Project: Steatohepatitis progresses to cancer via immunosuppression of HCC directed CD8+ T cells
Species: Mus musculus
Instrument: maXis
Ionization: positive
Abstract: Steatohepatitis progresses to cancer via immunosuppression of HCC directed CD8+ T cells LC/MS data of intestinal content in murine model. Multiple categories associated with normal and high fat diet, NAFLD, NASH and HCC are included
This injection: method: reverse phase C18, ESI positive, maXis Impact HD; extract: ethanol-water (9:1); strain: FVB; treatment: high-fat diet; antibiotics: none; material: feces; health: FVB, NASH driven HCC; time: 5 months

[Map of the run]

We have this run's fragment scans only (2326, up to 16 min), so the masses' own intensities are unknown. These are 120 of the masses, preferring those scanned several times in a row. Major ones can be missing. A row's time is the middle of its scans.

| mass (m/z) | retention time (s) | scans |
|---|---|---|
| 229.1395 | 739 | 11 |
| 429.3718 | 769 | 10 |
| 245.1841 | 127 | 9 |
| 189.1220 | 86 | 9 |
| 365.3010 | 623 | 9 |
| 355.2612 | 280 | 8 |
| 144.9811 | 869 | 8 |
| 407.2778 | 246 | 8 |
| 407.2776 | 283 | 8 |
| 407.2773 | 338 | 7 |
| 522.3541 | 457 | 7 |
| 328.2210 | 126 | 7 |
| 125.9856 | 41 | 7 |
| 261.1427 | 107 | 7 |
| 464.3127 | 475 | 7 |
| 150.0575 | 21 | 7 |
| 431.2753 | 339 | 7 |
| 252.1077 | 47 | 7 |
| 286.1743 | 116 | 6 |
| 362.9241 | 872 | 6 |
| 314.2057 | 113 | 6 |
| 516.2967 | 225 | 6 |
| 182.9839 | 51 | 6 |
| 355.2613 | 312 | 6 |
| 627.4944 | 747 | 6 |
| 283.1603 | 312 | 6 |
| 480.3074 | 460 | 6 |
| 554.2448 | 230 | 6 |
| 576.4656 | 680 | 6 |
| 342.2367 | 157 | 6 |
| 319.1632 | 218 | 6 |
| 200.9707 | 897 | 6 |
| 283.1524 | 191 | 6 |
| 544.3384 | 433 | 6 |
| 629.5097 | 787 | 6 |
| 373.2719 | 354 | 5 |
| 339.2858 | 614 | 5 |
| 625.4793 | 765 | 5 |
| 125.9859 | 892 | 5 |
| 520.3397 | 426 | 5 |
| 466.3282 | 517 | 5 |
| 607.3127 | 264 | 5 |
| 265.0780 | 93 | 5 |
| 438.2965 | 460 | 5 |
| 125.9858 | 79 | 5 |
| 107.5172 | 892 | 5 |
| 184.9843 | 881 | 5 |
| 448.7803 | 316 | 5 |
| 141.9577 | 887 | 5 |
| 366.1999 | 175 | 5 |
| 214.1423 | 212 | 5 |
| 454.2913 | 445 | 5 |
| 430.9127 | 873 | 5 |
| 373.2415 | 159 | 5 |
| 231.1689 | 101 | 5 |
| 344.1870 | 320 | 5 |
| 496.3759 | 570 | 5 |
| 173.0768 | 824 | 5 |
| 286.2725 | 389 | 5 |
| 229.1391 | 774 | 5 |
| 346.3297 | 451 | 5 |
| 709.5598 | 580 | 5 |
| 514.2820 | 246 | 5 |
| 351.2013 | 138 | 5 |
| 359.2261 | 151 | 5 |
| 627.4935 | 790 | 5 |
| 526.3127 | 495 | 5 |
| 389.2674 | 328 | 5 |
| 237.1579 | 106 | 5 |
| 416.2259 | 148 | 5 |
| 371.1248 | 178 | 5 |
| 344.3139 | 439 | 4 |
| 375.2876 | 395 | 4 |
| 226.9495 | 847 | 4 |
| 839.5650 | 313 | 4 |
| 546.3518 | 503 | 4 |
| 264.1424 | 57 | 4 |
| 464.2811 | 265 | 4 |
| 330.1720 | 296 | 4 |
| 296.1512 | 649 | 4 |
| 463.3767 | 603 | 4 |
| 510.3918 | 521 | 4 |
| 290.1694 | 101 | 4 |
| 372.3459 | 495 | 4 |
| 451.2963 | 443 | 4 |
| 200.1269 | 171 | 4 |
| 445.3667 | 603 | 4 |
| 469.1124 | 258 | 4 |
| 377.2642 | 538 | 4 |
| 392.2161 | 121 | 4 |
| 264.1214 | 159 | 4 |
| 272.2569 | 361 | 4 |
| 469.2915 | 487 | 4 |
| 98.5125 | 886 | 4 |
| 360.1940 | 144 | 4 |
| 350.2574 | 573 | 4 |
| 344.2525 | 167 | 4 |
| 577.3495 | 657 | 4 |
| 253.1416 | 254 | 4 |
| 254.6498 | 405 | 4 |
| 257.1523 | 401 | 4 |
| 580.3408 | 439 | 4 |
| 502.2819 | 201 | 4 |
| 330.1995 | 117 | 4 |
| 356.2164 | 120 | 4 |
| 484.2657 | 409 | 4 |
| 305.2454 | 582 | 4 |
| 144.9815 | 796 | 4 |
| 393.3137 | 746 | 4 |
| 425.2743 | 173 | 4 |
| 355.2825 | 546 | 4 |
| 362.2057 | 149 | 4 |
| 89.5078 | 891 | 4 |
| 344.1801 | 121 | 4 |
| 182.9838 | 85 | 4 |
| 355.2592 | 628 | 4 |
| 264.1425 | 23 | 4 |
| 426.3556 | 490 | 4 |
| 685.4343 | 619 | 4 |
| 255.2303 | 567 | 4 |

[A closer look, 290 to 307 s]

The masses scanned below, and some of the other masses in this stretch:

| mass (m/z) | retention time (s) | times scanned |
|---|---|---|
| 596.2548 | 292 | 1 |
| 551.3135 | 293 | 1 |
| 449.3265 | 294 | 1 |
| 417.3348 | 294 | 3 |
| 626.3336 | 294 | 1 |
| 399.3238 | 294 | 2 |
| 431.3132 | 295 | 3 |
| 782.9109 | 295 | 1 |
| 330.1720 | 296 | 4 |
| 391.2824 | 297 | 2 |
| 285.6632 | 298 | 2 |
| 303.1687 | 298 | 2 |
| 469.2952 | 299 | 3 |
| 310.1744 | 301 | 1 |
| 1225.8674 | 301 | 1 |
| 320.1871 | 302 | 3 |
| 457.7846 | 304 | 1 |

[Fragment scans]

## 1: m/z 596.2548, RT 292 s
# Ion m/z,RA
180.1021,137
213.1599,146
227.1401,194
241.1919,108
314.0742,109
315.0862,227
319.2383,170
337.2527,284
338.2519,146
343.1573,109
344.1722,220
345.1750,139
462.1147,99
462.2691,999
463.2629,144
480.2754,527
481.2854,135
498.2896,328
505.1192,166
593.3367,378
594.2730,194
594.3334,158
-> Ion formula probably C26H46NO10S2+.
Ranked candidates for C26H45NO10S2 [M+H]+: 3-Sulfocholyltaurine, CC(CCC(=O)NCCS(=O)(=O)O)C1CCC2C3C(O)CC4CC(OS(=O)(=O)O)CCC4(C)C3CC(O)C12C 0.14; CC(CCC(=O)NCCS(=O)(=O)O)C1CCC2C3C(OS(=O)(=O)O)CC4CC(O)CCC4(C)C3CC(O)C12C 0.08; CC(CCC(=O)NCCS(=O)(=O)O)C1CCC2C3C(OS(=O)(=O)O)C(O)C4CC(O)CCC4(C)C3CCC12C 0.04; none of these 0.74
Peaks: 498.2896 C26H44NO6S+ (loss of H2O4S); 345.1750 C13H29O10+; 319.2383 C24H31+; 241.1919 C18H25+; 227.1401 C16H19O+; 180.1021 C10H14NO2+

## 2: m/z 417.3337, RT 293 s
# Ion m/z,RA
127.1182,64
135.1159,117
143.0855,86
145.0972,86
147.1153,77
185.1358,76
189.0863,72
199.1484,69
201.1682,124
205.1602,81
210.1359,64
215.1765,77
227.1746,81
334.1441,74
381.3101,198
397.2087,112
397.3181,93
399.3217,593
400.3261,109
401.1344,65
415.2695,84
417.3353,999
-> Ion formula probably C27H45O3+.

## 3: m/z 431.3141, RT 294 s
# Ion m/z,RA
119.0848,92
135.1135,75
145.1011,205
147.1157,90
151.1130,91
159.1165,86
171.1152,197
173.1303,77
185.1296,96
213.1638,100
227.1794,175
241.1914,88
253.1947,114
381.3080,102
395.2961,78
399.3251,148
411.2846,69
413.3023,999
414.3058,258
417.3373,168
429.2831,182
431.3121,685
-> Ion formula probably C27H43O4+.
Peaks: 431.3121 C27H43O4+ precursor; 413.3023 C27H41O3+ (loss of H2O); 395.2961 C27H39O2+ (loss of 2 H2O); 253.1947 C19H25+; 241.1914 C18H25+; 227.1794 C17H23+; 213.1638 C16H21+; 185.1296 C14H17+; 173.1303 C13H17+; 171.1152 C13H15+; 159.1165 C12H15+; 147.1157 C11H15+; 145.1011 C11H13+; 119.0848 C9H11+

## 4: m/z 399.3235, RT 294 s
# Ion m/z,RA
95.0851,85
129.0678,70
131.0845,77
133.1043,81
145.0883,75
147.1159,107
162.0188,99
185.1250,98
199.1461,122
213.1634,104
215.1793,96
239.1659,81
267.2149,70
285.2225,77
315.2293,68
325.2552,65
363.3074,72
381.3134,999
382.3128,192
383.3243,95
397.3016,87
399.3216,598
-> Ion formula probably C27H43O2+. Likely class: Steroids and steroid derivatives.
Ranked candidates: epoxy-7alpha-hydroxycholesterol, CC(CCC1OC1(C)C)C1CCC2C3C(O)C=C4CC(O)CCC4(C)C3CCC12C as [M+H-H2O]+ 0.14; Calcitriol, C=C1C(=CC=C2CCCC3(C)C2CCC3C(C)CCCC(C)(C)O)CC(O)CC1O as [M+H-H2O]+ 0.08; Secalciferol, C=C1CCC(O)CC1=CC=C1CCCC2(C)C1CCC2C(C)CCC(O)C(C)(C)O as [M+H-H2O]+ 0.08; CC(C)=CCCC(C)C1CCC2C3CC=C4CC(O)CCC4(C)C3CC(=O)C12C as [M+H]+ 0.07; Tacalcitol, C=C1C(=CC=C2CCCC3(C)C2CCC3C(C)CCC(O)C(C)C)CC(O)CC1O as [M+H-H2O]+ 0.03; none of these 0.60
Peaks: 399.3216 C27H43O2+ precursor; 381.3134 C27H41O+ (loss of H2O); 315.2293 C21H31O2+ (loss of C6H12); 285.2225 C20H29O+; 215.1793 C16H23+; 213.1634 C16H21+; 199.1461 C15H19+; 147.1159 C11H15+; 131.0845 C10H11+; 129.0678 C10H9+; 95.0851 C7H11+

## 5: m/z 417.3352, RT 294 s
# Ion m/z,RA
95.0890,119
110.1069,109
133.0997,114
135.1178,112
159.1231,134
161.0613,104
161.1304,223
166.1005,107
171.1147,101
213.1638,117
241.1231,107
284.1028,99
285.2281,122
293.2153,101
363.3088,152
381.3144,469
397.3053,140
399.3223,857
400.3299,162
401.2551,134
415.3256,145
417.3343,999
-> Ion formula C27H45O3+; adduct and structure open.
Ranked candidates for C27H44O3 [M+H]+: Calcitriol, C=C1C(=CC=C2CCCC3(C)C2CCC3C(C)CCCC(C)(C)O)CC(O)CC1O 0.25; Secalciferol, C=C1CCC(O)CC1=CC=C1CCCC2(C)C1CCC2C(C)CCC(O)C(C)(C)O 0.21; Tacalcitol, C=C1C(=CC=C2CCCC3(C)C2CCC3C(C)CCC(O)C(C)C)CC(O)CC1O 0.16; none of these 0.38
Peaks: 417.3343 C27H45O3+ precursor; 399.3223 C27H43O2+ (loss of H2O); 381.3144 C27H41O+ (loss of 2 H2O); 213.1638 C16H21+; 171.1147 C13H15+; 161.1304 C12H17+; 135.1178 C10H15+; 133.0997 C10H13+

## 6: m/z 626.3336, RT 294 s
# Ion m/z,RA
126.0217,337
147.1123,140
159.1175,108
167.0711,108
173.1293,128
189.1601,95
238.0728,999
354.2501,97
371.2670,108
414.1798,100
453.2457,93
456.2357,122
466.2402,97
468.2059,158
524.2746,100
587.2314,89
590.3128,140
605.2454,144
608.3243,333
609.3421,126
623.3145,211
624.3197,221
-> Precursor loses H2O to 608.3243, 2 H2O to 590.3128. Formula: undetermined. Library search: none.

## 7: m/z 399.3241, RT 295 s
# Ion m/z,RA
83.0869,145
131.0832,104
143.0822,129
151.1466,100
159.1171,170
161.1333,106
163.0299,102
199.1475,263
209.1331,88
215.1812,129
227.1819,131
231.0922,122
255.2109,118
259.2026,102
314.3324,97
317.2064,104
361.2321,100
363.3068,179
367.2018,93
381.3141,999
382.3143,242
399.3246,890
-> Ion formula probably C27H43O2+.
Ranked candidates for C27H44O3 [M+H-H2O]+: epoxy-7alpha-hydroxycholesterol, CC(CCC1OC1(C)C)C1CCC2C3C(O)C=C4CC(O)CCC4(C)C3CCC12C 0.20; Calcitriol, C=C1C(=CC=C2CCCC3(C)C2CCC3C(C)CCCC(C)(C)O)CC(O)CC1O 0.12; Secalciferol, C=C1CCC(O)CC1=CC=C1CCCC2(C)C1CCC2C(C)CCC(O)C(C)(C)O 0.04; none of these 0.64
Peaks: 399.3246 C27H43O2+ precursor; 381.3141 C27H41O+ (loss of H2O); 259.2026 C18H27O+; 255.2109 C19H27+; 209.1331 C16H17+; 199.1475 C15H19+; 161.1333 C12H17+; 159.1171 C12H15+; 151.1466 C11H19+; 131.0832 C10H11+; 83.0869 C6H11+

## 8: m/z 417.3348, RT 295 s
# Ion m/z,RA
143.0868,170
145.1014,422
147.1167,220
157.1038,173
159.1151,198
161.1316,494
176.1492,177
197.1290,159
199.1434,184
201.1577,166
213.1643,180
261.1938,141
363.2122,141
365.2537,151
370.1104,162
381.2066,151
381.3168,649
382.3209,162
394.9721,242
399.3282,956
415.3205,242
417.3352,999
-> Ion formula C27H45O3+; adduct and structure open.

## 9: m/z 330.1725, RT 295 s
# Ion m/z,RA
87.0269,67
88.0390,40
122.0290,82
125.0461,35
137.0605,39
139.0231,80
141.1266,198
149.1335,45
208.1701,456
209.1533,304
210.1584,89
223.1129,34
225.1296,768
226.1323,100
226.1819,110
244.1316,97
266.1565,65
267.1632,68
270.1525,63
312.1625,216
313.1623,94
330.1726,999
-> C16H28NO4S+; most likely C16H27NO4S as [M+H]+. No structure assigned. Likely class: Carboxylic acids and derivatives.
Peaks: 330.1726 C16H28NO4S+ precursor; 312.1625 C16H26NO3S+ (loss of H2O); 270.1525 C14H24NO2S+ (loss of C2H4O2); 266.1565 C15H24NOS+ (loss of CH2O2 + H2O); 244.1316 C15H18NO2+; 225.1296 C13H21OS+; 223.1129 C13H19OS+; 209.1533 C13H21O2+; 208.1701 C13H22NO+; 141.1266 C9H17O+; 137.0605 C8H9O2+; 88.0390 C3H6NO2+; 87.0269 C4H7S+

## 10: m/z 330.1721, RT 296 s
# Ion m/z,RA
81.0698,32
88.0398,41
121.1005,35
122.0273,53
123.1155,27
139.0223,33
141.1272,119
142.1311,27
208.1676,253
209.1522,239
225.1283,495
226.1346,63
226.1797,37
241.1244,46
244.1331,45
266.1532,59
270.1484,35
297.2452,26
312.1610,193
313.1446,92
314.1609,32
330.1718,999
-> C16H28NO4S+; most likely C16H27NO4S as [M+H]+. No structure assigned. Likely class: Carboxylic acids and derivatives.
Peaks: 330.1718 C16H28NO4S+ precursor; 313.1446 C16H25O4S+ (loss of NH3); 312.1610 C16H26NO3S+ (loss of H2O); 270.1484 C14H24NO2S+ (loss of C2H4O2); 241.1244 C13H21O2S+ (loss of C3H7NO2); 226.1797 C13H24NO2+; 209.1522 C13H21O2+; 208.1676 C13H22NO+; 141.1272 C9H17O+; 123.1155 C9H15+; 122.0273 C3H8NO2S+; 121.1005 C9H13+; 88.0398 C3H6NO2+; 81.0698 C6H9+

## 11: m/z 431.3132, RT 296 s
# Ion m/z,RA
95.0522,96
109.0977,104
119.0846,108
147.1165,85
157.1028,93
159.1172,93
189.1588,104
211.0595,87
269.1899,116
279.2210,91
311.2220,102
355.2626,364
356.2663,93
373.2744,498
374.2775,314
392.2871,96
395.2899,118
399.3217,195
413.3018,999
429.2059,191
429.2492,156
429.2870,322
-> Ion formula probably C27H43O4+.
Peaks: 413.3018 C27H41O3+ (loss of H2O); 395.2899 C27H39O2+ (loss of 2 H2O); 373.2744 C24H37O3+ (loss of C3H6O); 355.2626 C24H35O2+ (loss of C3H8O2); 311.2220 C18H31O4+; 269.1899 C19H25O+; 159.1172 C12H15+; 147.1165 C11H15+; 119.0846 C9H11+

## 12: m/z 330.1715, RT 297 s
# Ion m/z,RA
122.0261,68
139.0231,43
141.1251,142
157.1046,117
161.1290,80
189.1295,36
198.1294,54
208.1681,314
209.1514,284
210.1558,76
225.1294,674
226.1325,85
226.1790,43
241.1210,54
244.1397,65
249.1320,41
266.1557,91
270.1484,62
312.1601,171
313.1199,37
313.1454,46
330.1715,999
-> C16H28NO4S+; most likely C16H27NO4S as [M+H]+. No structure assigned.
Peaks: 330.1715 C16H28NO4S+ precursor; 313.1454 C16H25O4S+ (loss of NH3); 312.1601 C16H26NO3S+ (loss of H2O); 270.1484 C14H24NO2S+ (loss of C2H4O2); 266.1557 C15H24NOS+ (loss of CH2O2 + H2O); 249.1320 C15H21OS+; 226.1790 C13H24NO2+; 225.1294 C13H21OS+; 209.1514 C13H21O2+; 208.1681 C13H22NO+; 198.1294 C11H20NS+; 189.1295 C10H21OS+; 157.1046 C9H17S+; 141.1251 C9H17O+; 122.0261 C3H8NO2S+

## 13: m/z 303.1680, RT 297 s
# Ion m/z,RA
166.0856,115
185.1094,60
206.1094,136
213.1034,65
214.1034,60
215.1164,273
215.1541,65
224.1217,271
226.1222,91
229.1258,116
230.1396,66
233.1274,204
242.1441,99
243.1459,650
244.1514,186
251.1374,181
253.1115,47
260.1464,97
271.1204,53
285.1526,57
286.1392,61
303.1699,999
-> C17H23N2O3+; most likely C17H22N2O3 as [M+H]+. No structure assigned. This scan alone may not settle the call.
Ranked candidates for C17H22N2O3 [M+H]+: 13-O-Acetylbaptifoline, CC(=O)OC1CCN2CC3CC(Cn4c3cccc4=O)C2C1 0.07; CCC1=C(C)C(=O)NC1=Cc1[nH]c(C)c(CCC(=O)O)c1C 0.04; none of these 0.89
Peaks: 303.1699 C17H23N2O3+ precursor; 286.1392 C17H20NO3+ (loss of NH3); 251.1374 C13H19N2O3+ (loss of C4H4); 243.1459 C15H19N2O+ (loss of C2H4O2); 233.1274 C13H17N2O2+ (loss of C4H6O); 226.1222 C15H16NO+ (loss of C2H7NO2); 215.1541 C14H19N2+ (loss of C3H4O3); 215.1164 C13H15N2O+ (loss of C4H8O2); 213.1034 C13H13N2O+ (loss of C4H10O2); 166.0856 C9H12NO2+

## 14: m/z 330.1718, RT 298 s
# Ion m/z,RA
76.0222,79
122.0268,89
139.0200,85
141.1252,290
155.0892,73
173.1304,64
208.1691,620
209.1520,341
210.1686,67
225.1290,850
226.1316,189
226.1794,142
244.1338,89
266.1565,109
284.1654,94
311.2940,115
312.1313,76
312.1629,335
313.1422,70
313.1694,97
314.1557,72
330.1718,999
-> C16H28NO4S+; most likely C16H27NO4S as [M+H]+. No structure assigned. Likely class: Carboxylic acids and derivatives.
Peaks: 330.1718 C16H28NO4S+ precursor; 313.1422 C16H25O4S+ (loss of NH3); 312.1629 C16H26NO3S+ (loss of H2O); 284.1654 C15H26NO2S+ (loss of CH2O2); 266.1565 C15H24NOS+ (loss of CH2O2 + H2O); 226.1794 C13H24NO2+; 225.1290 C13H21OS+; 209.1520 C13H21O2+; 208.1691 C13H22NO+; 173.1304 C13H17+; 155.0892 C9H15S+; 141.1252 C9H17O+; 139.0200 C7H7OS+; 122.0268 C3H8NO2S+; 76.0222 C2H6NS+

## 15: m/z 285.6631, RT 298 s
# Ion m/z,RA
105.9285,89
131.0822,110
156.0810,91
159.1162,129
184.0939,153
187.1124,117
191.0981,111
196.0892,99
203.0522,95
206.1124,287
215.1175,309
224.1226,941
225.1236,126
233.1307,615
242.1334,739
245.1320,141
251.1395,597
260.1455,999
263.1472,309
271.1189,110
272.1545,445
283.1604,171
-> Formula: undetermined. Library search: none.

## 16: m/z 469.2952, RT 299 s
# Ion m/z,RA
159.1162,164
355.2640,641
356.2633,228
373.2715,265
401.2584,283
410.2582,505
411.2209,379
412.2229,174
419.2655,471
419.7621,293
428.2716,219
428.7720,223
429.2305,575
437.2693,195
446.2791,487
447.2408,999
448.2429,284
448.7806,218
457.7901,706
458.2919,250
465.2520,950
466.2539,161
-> Precursor loses CH4O to 437.2693. Formula: undetermined. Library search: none.

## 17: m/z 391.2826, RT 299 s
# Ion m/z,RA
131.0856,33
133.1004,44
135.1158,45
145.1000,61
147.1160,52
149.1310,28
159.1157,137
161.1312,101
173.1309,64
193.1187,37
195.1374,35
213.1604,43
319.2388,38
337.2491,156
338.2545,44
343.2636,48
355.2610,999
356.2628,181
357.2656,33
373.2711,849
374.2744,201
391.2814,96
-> Ion formula C24H39O4+; adduct and structure open. Likely class: Steroids and steroid derivatives.
Peaks: 391.2814 C24H39O4+ precursor; 373.2711 C24H37O3+ (loss of H2O); 355.2610 C24H35O2+ (loss of 2 H2O); 343.2636 C23H35O2+ (loss of CH4O2); 337.2491 C24H33O+ (loss of 3 H2O); 213.1604 C16H21+; 173.1309 C13H17+; 161.1312 C12H17+; 159.1157 C12H15+; 147.1160 C11H15+; 145.1000 C11H13+; 135.1158 C10H15+; 133.1004 C10H13+

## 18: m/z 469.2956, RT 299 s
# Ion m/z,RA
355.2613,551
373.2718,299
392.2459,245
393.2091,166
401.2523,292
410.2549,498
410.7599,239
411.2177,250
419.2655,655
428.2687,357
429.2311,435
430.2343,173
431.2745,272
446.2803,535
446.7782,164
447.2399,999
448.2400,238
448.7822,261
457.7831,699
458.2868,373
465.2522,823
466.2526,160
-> Ion formula probably C29H41O5+. This ion alone may not settle the call. Much of the strong signal is not assigned to this ion.

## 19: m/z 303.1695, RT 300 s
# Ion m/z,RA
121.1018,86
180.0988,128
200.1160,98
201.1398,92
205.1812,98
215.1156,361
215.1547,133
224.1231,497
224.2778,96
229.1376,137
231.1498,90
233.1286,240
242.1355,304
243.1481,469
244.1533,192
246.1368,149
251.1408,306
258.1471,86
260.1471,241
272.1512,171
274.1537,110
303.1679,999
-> Ion formula probably C17H23N2O3+. This scan alone may not settle the call.

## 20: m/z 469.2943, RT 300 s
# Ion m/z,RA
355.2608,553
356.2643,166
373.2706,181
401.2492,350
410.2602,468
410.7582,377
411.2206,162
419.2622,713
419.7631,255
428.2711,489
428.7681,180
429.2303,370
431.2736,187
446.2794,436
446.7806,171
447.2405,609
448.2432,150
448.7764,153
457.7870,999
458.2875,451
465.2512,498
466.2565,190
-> Formula: undetermined. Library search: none.

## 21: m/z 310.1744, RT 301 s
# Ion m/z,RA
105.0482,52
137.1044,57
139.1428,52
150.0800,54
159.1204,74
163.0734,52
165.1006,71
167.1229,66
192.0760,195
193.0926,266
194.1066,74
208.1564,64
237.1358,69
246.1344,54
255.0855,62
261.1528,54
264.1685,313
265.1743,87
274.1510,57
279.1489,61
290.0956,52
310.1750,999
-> Ion formula probably C15H24N3O4+. This scan alone may not settle the call.

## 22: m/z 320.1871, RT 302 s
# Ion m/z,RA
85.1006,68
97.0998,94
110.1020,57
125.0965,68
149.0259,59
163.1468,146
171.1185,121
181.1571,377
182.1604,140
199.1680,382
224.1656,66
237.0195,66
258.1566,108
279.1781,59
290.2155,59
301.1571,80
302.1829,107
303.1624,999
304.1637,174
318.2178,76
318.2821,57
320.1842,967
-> By mass alone: 97.0998 C7H13+, 85.1006 C6H13+. Formula candidates: C15H30NO4S+, score 0.29. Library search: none.

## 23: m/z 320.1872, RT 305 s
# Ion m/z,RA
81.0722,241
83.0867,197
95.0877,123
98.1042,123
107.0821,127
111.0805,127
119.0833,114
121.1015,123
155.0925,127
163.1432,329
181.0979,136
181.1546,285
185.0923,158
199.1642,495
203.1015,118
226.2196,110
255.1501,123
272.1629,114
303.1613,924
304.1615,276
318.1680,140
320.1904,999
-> Ion formula probably C15H30NO4S+. This scan alone may not settle the call.

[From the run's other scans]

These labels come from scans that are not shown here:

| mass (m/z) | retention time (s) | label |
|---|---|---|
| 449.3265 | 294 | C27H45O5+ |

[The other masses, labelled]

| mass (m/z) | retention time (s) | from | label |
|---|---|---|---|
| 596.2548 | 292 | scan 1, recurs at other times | tentatively C26H46NO10S2+ (perhaps background, or a peak's tail) |
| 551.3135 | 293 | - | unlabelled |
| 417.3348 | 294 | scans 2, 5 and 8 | tentatively C27H45O3+ |
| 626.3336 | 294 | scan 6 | unlabelled |
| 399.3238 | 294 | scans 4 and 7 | tentatively C27H43O2+ |
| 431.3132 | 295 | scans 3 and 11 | tentatively C27H43O4+ |
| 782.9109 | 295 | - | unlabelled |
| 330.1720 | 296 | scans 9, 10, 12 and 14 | probably C16H27NO4S [M+H]+ |
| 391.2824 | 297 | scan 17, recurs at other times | C24H39O4+ (perhaps background, or a peak's tail) |
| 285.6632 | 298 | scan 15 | unlabelled |
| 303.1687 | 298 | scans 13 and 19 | probably C17H22N2O3 [M+H]+ |
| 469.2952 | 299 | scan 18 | tentatively C29H41O5+ (the spectrum may be mixed) |
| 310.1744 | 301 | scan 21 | tentatively C15H24N3O4+ |
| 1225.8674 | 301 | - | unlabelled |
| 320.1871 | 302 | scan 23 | tentatively C15H30NO4S+ |
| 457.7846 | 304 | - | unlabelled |